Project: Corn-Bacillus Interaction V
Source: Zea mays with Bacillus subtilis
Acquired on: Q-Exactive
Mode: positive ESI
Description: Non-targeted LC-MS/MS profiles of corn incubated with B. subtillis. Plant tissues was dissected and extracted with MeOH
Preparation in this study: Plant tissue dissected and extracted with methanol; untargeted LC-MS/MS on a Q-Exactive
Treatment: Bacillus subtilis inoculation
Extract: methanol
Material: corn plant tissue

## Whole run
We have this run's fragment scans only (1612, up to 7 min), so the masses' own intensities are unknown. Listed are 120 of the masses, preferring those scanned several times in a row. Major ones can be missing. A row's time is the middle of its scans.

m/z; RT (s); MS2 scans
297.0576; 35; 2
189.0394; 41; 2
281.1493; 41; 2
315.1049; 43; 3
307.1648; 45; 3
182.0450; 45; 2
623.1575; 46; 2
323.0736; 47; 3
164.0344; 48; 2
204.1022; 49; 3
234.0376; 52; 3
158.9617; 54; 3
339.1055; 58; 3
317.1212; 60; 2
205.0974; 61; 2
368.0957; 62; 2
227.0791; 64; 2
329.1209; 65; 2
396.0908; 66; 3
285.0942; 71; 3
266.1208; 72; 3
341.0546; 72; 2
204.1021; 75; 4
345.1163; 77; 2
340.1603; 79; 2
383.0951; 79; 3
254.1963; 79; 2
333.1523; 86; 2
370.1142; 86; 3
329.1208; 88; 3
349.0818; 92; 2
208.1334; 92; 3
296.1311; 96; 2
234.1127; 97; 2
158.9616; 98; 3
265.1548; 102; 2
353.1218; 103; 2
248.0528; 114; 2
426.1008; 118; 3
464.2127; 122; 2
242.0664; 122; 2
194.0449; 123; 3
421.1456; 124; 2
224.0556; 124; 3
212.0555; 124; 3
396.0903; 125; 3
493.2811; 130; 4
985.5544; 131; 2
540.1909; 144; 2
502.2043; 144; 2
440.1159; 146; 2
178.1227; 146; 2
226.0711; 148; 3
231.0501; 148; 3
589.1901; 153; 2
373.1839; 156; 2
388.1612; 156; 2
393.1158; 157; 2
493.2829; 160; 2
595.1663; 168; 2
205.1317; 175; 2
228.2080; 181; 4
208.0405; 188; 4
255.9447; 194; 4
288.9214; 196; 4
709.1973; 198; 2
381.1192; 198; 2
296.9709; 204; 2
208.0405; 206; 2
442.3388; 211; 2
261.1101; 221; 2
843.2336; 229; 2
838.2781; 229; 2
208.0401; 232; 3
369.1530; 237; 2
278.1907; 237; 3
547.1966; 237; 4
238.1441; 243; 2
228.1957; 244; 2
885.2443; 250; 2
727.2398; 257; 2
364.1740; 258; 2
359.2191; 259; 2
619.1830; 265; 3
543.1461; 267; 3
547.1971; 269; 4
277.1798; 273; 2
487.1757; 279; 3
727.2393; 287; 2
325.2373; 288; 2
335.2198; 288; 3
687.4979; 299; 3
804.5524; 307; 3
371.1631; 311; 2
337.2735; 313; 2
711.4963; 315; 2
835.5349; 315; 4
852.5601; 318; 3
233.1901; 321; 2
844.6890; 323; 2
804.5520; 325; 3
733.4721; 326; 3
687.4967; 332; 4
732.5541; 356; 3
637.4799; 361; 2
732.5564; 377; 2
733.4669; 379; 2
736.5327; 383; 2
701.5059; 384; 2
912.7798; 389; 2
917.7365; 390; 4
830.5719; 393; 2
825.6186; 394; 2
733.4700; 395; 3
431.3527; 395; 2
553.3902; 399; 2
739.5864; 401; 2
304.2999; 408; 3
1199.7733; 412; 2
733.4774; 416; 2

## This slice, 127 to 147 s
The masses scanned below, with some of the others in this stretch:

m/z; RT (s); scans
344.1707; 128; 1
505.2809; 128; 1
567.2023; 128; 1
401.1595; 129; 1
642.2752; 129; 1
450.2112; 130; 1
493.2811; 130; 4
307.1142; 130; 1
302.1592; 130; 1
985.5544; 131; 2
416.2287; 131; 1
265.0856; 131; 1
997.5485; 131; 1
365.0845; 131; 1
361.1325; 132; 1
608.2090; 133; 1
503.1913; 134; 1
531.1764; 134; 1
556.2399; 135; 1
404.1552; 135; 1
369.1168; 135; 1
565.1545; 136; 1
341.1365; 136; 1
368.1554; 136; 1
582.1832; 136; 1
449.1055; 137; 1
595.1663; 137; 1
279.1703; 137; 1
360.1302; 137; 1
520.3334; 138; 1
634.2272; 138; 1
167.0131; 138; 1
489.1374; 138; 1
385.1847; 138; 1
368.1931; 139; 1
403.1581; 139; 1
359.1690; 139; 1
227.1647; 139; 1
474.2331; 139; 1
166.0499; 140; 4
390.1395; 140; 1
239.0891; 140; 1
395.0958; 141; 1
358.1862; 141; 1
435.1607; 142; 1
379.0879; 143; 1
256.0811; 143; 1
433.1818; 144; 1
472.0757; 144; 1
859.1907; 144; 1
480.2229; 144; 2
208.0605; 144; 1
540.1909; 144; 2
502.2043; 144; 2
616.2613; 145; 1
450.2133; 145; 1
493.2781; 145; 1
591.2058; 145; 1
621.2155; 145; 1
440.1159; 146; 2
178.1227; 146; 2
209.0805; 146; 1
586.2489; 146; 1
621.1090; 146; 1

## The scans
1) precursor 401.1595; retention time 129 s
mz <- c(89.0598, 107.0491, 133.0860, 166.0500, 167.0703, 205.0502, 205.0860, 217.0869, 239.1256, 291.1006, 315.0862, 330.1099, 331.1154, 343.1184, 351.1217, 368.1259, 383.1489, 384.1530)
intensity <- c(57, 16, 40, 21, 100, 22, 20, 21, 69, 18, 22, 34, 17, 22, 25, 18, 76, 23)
The ion is C22H25O7+.
Assigned peaks:
383.1489 C22H23O6+ loss of H2O
368.1259 C21H20O6+•
351.1217 C21H19O5+
343.1184 C19H19O6+ loss of C3H6O
330.1099 C18H18O6+•
315.0862 C17H15O6+ loss of C5H10O
291.1006 C19H15O3+
217.0869 C13H13O3+
205.0860 C12H13O3+
205.0502 C11H9O4+
167.0703 C9H11O3+
133.0860 C6H13O3+
107.0491 C7H7O+
89.0598 C4H9O2+
Possible structures (probability):
28% syringaresinol, COc1cc(C2OCC3C(c4cc(OC)c(O)c(OC)c4)OCC23)cc(OC)c1O as [M+H-H2O]+
4% COc1cc(-c2oc(-c3cc(OC)c(O)c(OC)c3)c(C)c2C)cc(OC)c1O as [M+H]+
68% none of these

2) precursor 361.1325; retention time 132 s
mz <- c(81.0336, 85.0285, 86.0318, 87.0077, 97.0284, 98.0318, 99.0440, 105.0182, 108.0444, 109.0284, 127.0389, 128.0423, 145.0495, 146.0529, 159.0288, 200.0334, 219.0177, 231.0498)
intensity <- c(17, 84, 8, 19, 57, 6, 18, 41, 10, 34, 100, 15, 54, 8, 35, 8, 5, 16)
Ion formula probably C15H22NO9+. What was isolated is the M+1 isotope of that ion.

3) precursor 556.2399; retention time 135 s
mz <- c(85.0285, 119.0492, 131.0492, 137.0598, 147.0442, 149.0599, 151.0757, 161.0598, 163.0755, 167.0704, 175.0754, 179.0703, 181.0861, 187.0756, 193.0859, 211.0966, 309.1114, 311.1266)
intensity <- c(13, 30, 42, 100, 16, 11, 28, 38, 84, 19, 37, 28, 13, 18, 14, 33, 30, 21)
Tentatively COc1cc(C(OC2OC(CO)C(O)C(O)C2O)C(CO)Oc2ccc(C=CCO)cc2OC)ccc1O or a related isomer (C26H34O12, [M+NH4]+).
Assigned peaks:
211.0966 C11H15O4+
193.0859 C11H13O3+
187.0756 C12H11O2+
181.0861 C10H13O3+
179.0703 C10H11O3+
175.0754 C11H11O2+
167.0704 C9H11O3+
163.0755 C10H11O2+
161.0598 C10H9O2+
151.0757 C9H11O2+
149.0599 C9H9O2+
147.0442 C9H7O2+
137.0598 C8H9O2+
131.0492 C9H7O+
119.0492 C8H7O+
85.0285 C4H5O2+

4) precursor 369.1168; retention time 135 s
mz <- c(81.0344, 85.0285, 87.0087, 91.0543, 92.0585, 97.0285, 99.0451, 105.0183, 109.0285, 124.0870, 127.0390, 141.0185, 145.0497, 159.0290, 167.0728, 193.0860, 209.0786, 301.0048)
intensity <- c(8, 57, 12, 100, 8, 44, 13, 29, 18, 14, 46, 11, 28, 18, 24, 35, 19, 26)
Ion C17H21O9+, likely [M+H]+ of C17H20O9; structure open.
Assigned peaks:
193.0860 C11H13O3+
159.0290 C6H7O5+
145.0497 C6H9O4+
141.0185 C6H5O4+
127.0390 C6H7O3+
109.0285 C6H5O2+
105.0183 C3H5O4+
99.0451 C5H7O2+
97.0285 C5H5O2+
91.0543 C7H7+
87.0087 C3H3O3+
85.0285 C4H5O2+
81.0344 C5H5O+

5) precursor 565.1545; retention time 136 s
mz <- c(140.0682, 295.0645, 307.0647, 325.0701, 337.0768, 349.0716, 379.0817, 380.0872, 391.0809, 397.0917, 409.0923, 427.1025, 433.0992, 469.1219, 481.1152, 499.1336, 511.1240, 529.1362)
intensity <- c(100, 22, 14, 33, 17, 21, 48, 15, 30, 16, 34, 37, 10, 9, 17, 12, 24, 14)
The ion is C26H29O14+. Some main peaks are unassigned, so the spectrum may be mixed.

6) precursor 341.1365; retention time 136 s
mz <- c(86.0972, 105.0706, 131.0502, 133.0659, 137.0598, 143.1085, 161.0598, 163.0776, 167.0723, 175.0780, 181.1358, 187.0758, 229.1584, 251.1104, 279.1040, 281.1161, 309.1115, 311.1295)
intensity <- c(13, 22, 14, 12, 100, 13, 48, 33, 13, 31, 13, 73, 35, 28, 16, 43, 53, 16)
Losses from the precursor: CH4O to 309.1115, C2H4O2 to 281.1161. By mass alone: 105.0706 C8H9+, 86.0972 C5H12N+.

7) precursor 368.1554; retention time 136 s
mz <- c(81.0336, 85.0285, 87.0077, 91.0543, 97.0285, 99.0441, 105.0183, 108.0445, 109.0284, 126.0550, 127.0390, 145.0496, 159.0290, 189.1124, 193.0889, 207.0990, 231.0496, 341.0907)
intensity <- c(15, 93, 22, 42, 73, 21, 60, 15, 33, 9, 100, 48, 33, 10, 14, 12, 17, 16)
Ion C14H26NO10+, likely [M+NH4]+ of C14H22O10; structure open.
Assigned peaks:
189.1124 C9H17O4+
159.0290 C6H7O5+
145.0496 C6H9O4+
127.0390 C6H7O3+
109.0284 C6H5O2+
105.0183 C3H5O4+
99.0441 C5H7O2+
97.0285 C5H5O2+
91.0543 C7H7+
87.0077 C3H3O3+
85.0285 C4H5O2+
81.0336 C5H5O+

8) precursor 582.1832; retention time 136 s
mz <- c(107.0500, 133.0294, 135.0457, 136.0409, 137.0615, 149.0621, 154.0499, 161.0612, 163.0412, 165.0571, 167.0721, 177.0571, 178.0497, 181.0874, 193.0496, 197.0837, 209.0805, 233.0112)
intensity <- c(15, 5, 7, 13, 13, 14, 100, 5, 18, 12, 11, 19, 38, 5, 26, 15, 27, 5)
Ion formula probably C26H32NO14+. A better scan would help confirm this.
Assigned peaks:
209.0805 C11H13O4+
197.0837 C13H11NO+•
193.0496 C10H9O4+
178.0497 C9H8NO3+
177.0571 C13H7N+•
167.0721 C12H9N+•
165.0571 C12H7N+•
154.0499 C7H8NO3+
133.0294 C8H5O2+
107.0500 C7H7O+

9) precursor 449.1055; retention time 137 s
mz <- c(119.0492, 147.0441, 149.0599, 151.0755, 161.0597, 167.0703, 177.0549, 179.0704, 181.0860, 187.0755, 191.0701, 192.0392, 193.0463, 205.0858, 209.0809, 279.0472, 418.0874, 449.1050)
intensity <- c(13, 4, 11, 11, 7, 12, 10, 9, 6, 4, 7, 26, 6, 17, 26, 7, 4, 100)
Ranked ion formulas (unconfirmed): C19H22NaO11+ 0.40.

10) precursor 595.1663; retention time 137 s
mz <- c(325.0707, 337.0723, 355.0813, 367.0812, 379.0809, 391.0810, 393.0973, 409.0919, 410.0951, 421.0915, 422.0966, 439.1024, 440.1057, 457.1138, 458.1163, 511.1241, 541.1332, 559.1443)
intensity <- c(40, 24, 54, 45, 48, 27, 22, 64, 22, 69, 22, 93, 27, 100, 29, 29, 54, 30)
The ion is C27H31O15+.

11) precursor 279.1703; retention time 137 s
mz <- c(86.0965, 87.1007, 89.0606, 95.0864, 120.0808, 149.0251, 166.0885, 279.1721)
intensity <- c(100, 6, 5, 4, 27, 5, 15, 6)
Tentatively H-Leu-Phe-OH, CC(C)CC(N)C(=O)NC(Cc1ccccc1)C(=O)O or a related isomer (C15H22N2O3, [M+H]+). Likely class: Carboxylic acids and derivatives.
Assigned peaks:
279.1721 C15H23N2O3+ precursor
120.0808 C8H10N+
95.0864 C7H11+
86.0965 C5H12N+

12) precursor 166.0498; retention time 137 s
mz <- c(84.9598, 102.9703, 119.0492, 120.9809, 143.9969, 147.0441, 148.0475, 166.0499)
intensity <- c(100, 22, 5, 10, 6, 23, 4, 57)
The ion is C8H8NO3+. Possibly formed in the source. Some main peaks are unassigned, so the spectrum may be mixed.

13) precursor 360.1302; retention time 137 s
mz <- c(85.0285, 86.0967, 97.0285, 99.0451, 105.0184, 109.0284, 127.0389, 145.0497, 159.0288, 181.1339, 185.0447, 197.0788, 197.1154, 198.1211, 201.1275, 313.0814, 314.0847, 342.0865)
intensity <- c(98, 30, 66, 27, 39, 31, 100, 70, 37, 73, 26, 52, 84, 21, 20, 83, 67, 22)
The ion is C15H22NO9+.
Assigned peaks:
201.1275 C14H17O+
185.0447 C8H9O5+
159.0288 C6H7O5+
145.0497 C6H9O4+
127.0389 C6H7O3+
109.0284 C6H5O2+
105.0184 C3H5O4+
99.0451 C5H7O2+
97.0285 C5H5O2+
85.0285 C4H5O2+

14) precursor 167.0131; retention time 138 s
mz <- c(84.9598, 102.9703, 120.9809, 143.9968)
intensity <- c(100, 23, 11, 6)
Likely calcium adduct ion: CaC5H7N2O2+.

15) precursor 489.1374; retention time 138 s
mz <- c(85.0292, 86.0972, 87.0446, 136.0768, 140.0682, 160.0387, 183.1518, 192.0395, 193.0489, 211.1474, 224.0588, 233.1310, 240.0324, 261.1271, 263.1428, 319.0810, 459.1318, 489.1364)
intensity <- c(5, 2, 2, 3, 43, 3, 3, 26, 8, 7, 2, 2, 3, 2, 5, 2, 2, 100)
Ion C22H26NaO11+, likely [M+Na]+ of C22H26O11; structure open.
Assigned peaks:
489.1364 C22H26NaO11+ precursor
319.0810 C16H15O7+
263.1428 C19H19O+
261.1271 C19H17O+
211.1474 C16H19+
193.0489 C10H9O4+
192.0395 C8H9NaO4+•
87.0446 C4H7O2+
85.0292 C4H5O2+

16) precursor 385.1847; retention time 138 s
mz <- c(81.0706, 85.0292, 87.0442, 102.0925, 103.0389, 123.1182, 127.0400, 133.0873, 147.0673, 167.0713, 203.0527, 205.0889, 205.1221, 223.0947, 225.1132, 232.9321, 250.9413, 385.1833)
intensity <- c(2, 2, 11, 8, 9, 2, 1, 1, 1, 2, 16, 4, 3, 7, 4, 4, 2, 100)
Losses from the precursor: C6H12O6 to 205.1221. By mass alone: 167.0713 C9H11O3+, 127.0400 C6H7O3+, 103.0389 C4H7O3+, 87.0442 C4H7O2+, 85.0292 C4H5O2+, 81.0706 C6H9+.

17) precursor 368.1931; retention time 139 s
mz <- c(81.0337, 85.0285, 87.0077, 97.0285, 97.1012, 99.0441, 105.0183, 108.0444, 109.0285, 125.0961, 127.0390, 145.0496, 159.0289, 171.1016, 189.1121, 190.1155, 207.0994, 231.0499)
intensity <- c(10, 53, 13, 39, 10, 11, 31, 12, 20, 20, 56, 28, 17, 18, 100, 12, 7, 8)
Ion C15H30NO9+, likely [M+NH4]+ of C15H26O9; structure open.
Assigned peaks:
189.1121 C9H17O4+
171.1016 C9H15O3+
159.0289 C6H7O5+
145.0496 C6H9O4+
127.0390 C6H7O3+
125.0961 C8H13O+
109.0285 C6H5O2+
105.0183 C3H5O4+
99.0441 C5H7O2+
97.1012 C7H13+
97.0285 C5H5O2+
87.0077 C3H3O3+
85.0285 C4H5O2+
81.0337 C5H5O+

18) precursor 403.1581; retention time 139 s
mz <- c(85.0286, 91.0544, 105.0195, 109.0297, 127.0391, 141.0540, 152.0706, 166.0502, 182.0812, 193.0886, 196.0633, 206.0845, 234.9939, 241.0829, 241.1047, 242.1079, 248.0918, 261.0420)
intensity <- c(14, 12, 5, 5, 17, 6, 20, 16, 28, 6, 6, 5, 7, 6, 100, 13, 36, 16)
Ion C16H28NaO10+, likely [M+Na]+ of C16H28O10; structure open.
Assigned peaks:
241.1047 C10H18NaO5+
141.0540 C7H9O3+
127.0391 C6H7O3+
91.0544 C7H7+
85.0286 C4H5O2+

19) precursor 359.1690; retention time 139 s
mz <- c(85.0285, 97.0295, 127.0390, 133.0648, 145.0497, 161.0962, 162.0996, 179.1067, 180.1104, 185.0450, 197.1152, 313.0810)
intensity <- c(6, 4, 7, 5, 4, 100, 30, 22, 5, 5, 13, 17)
Losses from the precursor: C6H10O5 to 197.1152, C6H12O6 to 179.1067. By mass alone: 85.0285 C4H5O2+.

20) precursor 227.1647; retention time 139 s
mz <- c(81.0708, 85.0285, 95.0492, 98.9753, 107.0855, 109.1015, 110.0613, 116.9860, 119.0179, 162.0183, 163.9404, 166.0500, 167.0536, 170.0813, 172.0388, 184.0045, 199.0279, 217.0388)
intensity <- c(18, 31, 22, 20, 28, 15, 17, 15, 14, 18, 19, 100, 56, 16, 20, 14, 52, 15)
Ion C13H23O3+, likely [M+H]+ of C13H22O3; structure open. Some main peaks are unassigned, so the spectrum may be mixed.

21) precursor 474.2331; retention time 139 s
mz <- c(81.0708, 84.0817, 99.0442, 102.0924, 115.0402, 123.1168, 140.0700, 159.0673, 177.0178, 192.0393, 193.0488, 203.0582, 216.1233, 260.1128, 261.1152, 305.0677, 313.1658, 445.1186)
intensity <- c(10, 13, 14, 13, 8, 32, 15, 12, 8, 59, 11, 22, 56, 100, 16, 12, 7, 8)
By mass alone: 123.1168 C9H15+, 84.0817 C5H10N+, 81.0708 C6H9+.

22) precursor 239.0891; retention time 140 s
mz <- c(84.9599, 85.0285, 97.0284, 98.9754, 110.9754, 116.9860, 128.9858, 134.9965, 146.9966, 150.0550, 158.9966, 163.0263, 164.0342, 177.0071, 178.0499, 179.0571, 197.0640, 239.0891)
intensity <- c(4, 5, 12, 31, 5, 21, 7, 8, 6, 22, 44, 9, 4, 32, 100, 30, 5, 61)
The ion is C10H16NaO5+. Another ion of the same compound would help confirm this. Some main peaks are unassigned, so the spectrum may be mixed.

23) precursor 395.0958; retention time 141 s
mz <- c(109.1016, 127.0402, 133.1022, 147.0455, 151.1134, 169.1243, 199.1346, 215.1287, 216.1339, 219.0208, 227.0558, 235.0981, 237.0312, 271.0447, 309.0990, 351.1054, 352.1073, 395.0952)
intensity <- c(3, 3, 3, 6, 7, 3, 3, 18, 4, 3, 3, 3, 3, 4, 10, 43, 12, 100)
Comes out with scan 7, and the two masses fit one molecule, C14H22O10, as [M+NH4]+ there and [M+2Na-H]+ here. Without that clue: Ion C16H20NaO10+, likely [M+Na]+ of C16H20O10; structure open.

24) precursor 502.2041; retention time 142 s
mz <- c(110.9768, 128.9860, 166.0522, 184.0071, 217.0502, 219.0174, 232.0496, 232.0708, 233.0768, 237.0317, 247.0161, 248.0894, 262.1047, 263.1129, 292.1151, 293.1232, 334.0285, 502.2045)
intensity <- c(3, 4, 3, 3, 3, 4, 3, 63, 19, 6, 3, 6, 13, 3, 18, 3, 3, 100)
Ion formula probably C24H33NNaO9+. A better scan would help confirm this.
Assigned peaks:
502.2045 C24H33NNaO9+ precursor
293.1232 C12H21O8+
292.1151 C13H19NNaO5+
263.1129 C11H19O7+
262.1047 C12H17NNaO4+
248.0894 C11H15NNaO4+
232.0708 C11H13NaO4+•
217.0502 C12H9O4+
Possible structures for C24H33NO9 [M+Na]+ (probability):
12% COc1cc(C(NCCO)C(CO)Oc2c(OC)cc(C=CCO)cc2OC)cc(OC)c1O (in silico)
88% none of these

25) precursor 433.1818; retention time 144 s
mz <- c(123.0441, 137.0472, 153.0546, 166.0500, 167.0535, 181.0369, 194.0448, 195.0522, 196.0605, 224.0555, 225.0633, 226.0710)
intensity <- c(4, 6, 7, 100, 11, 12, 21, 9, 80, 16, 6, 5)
Ion C18H29N2O10+, likely [M+NH4]+ of C18H25NO10; structure open.
Assigned peaks:
226.0710 C10H12NO5+
224.0555 C10H10NO5+
196.0605 C9H10NO4+
194.0448 C9H8NO4+
181.0369 C8H7NO4+•
166.0500 C8H8NO3+
153.0546 C8H9O3+
123.0441 C7H7O2+

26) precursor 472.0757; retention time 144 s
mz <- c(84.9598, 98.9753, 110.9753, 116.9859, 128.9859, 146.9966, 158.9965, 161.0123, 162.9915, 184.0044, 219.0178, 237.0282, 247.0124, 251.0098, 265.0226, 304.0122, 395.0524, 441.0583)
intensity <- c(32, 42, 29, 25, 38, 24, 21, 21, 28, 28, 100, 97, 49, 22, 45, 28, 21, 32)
Reads as metal adduct ion.

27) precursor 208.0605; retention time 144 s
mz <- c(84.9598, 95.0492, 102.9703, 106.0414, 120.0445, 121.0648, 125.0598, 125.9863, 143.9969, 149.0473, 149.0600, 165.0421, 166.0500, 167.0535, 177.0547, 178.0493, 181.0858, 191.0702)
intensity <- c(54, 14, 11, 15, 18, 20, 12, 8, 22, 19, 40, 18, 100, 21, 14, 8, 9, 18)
Ion formula probably C10H10NO4+. A better scan would help confirm this.
Assigned peaks:
178.0493 C9H8NO3+ loss of CH2O
166.0500 C8H8NO3+ loss of C2H2O
165.0421 C8H7NO3+•
149.0600 C9H9O2+ loss of CHNO2
149.0473 C8H7NO2+•
125.0598 C7H9O2+ loss of C3HNO2
121.0648 C8H9O+ loss of C2HNO3
120.0445 C7H6NO+ loss of C3H4O3
106.0414 C7H6O+•
95.0492 C6H7O+

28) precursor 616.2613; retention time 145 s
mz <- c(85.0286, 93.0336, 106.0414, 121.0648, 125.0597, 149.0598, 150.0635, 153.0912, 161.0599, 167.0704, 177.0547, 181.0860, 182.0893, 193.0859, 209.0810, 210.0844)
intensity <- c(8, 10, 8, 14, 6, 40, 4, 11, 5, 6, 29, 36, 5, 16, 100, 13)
Tentatively COc1cc(C(O)C(COC2OC(CO)C(O)C(O)C2O)Oc2c(OC)cc(C=CCO)cc2OC)cc(OC)c1O or a related isomer (C28H38O14, [M+NH4]+).
Assigned peaks:
209.0810 C11H13O4+
193.0859 C11H13O3+
181.0860 C10H13O3+
177.0547 C10H9O3+
167.0704 C9H11O3+
161.0599 C10H9O2+
153.0912 C9H13O2+
149.0598 C9H9O2+
125.0597 C7H9O2+
121.0648 C8H9O+
93.0336 C6H5O+
85.0286 C4H5O2+
Possible structures for C28H38O14 [M+NH4]+ (probability):
7% COc1cc(C(O)C(COC2OC(CO)C(O)C(O)C2O)Oc2c(OC)cc(C=CCO)cc2OC)cc(OC)c1O
4% COc1cc(C=CCO)cc(OC)c1OC(CO)C(O)c1cc(OC)c(OC2OC(CO)C(O)C(O)C2O)c(OC)c1
3% COc1cc(C(O)C(COC2C(O)OC(CO)C(O)C2O)Oc2c(OC)cc(C=CCO)cc2OC)cc(OC)c1O
86% none of these

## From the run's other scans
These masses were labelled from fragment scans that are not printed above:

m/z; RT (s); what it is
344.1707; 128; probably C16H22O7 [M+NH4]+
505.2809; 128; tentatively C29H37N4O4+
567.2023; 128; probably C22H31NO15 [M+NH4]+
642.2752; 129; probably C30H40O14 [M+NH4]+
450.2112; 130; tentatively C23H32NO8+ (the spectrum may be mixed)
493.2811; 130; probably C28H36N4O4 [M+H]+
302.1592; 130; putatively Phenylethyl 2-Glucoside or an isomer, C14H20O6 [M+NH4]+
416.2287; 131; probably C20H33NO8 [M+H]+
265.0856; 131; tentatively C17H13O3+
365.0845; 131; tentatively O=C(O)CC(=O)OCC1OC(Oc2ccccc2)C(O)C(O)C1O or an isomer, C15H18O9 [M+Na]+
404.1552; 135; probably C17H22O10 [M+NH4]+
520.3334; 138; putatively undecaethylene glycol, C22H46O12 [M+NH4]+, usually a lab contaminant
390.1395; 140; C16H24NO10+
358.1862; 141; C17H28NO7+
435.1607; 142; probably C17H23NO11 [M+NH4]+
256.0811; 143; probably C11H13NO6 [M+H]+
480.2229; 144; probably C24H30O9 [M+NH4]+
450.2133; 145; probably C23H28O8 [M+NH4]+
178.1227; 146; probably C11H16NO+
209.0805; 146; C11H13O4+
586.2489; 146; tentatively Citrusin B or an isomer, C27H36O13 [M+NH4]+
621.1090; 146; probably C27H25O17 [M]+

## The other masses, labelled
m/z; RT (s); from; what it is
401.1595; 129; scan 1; C22H25O7+
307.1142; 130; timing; probably [M+Na]+ of the molecule that gives 302.1592 (putatively Phenylethyl 2-Glucoside or an isomer)
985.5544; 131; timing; probably [2M+H]+ of the molecule that gives 493.2811 (C28H36N4O4)
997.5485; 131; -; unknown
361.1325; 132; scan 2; perhaps an isotope peak of C15H22NO9+
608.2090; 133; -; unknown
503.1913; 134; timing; probably [M+H-2H2O]+ of the molecule that gives 556.2399 (C26H34O12)
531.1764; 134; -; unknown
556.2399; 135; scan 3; tentatively COc1cc(C(OC2OC(CO)C(O)C(O)C2O)C(CO)Oc2ccc(C=CCO)cc2OC)ccc1O or an isomer, C26H34O12 [M+NH4]+
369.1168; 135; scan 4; probably C17H20O9 [M+H]+
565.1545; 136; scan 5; probably C26H29O14+ (the spectrum may be mixed)
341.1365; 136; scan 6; unknown
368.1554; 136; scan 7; probably C14H22O10 [M+NH4]+
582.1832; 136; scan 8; tentatively C26H32NO14+
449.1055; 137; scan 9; unknown
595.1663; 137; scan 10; probably C27H31O15+
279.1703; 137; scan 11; tentatively H-Leu-Phe-OH or an isomer, C15H22N2O3 [M+H]+
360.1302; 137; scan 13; C15H22NO9+
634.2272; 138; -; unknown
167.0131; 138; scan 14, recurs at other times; probably a calcium adduct ion (perhaps background, or a peak's tail)
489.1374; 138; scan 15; probably C22H26O11 [M+Na]+
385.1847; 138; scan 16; unknown
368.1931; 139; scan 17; probably C15H26O9 [M+NH4]+
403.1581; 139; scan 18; probably C16H28O10 [M+Na]+
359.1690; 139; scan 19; unknown
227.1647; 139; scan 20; probably C13H22O3 [M+H]+ (the spectrum may be mixed)
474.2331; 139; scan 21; unknown
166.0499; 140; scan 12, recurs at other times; probably C8H8NO3+ (the spectrum may be mixed) (perhaps background, or a peak's tail)
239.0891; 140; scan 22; probably C10H16NaO5+ (the spectrum may be mixed)
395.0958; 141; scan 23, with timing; probably C16H20O10 [M+Na]+, though it may just be [M+2Na-H]+ of the molecule that gives 368.1554 (C14H22O10)
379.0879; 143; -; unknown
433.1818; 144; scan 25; probably C18H25NO10 [M+NH4]+
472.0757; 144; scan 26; probably a metal adduct ion
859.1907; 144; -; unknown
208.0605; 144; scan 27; tentatively C10H10NO4+
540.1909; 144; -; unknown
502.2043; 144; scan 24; tentatively C24H33NNaO9+
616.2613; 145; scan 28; tentatively COc1cc(C(O)C(COC2OC(CO)C(O)C(O)C2O)Oc2c(OC)cc(C=CCO)cc2OC)cc(OC)c1O or an isomer, C28H38O14 [M+NH4]+
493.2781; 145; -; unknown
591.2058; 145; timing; probably [M+Na]+ of the molecule that gives 586.2489 (tentatively Citrusin B or an isomer)
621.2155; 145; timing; probably [M+Na]+ of the molecule that gives 616.2613 (C28H38O14)
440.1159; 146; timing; probably [M+Na]+ of the molecule that gives 435.1607 (C17H23NO11)

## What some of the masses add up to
- At 130 s, 2 masses probably come from one molecule, C28H36N4O4: 493.2811 [M+H]+ and 985.5544 [2M+H]+.
- At 130 s, 2 masses probably come from one molecule, putatively Phenylethyl 2-Glucoside or an isomer (C14H20O6): 302.1592 [M+NH4]+ and 307.1142 [M+Na]+.
- At 135 s, 2 masses probably come from one molecule, tentatively COc1cc(C(OC2OC(CO)C(O)C(O)C2O)C(CO)Oc2ccc(C=CCO)cc2OC)ccc1O or an isomer (C26H34O12): 556.2399 [M+NH4]+ and 503.1913 [M+H-2H2O]+.
- At 142 s, 2 masses probably come from one molecule, C17H23NO11: 435.1607 [M+NH4]+ and 440.1159 [M+Na]+.
- At 145 s, 2 masses probably come from one molecule, tentatively COc1cc(C(O)C(COC2OC(CO)C(O)C(O)C2O)Oc2c(OC)cc(C=CCO)cc2OC)cc(OC)c1O or an isomer (C28H38O14): 616.2613 [M+NH4]+ and 621.2155 [M+Na]+.
- At 146 s, 2 masses probably come from one molecule, tentatively Citrusin B or an isomer (C27H36O13): 586.2489 [M+NH4]+ and 591.2058 [M+Na]+.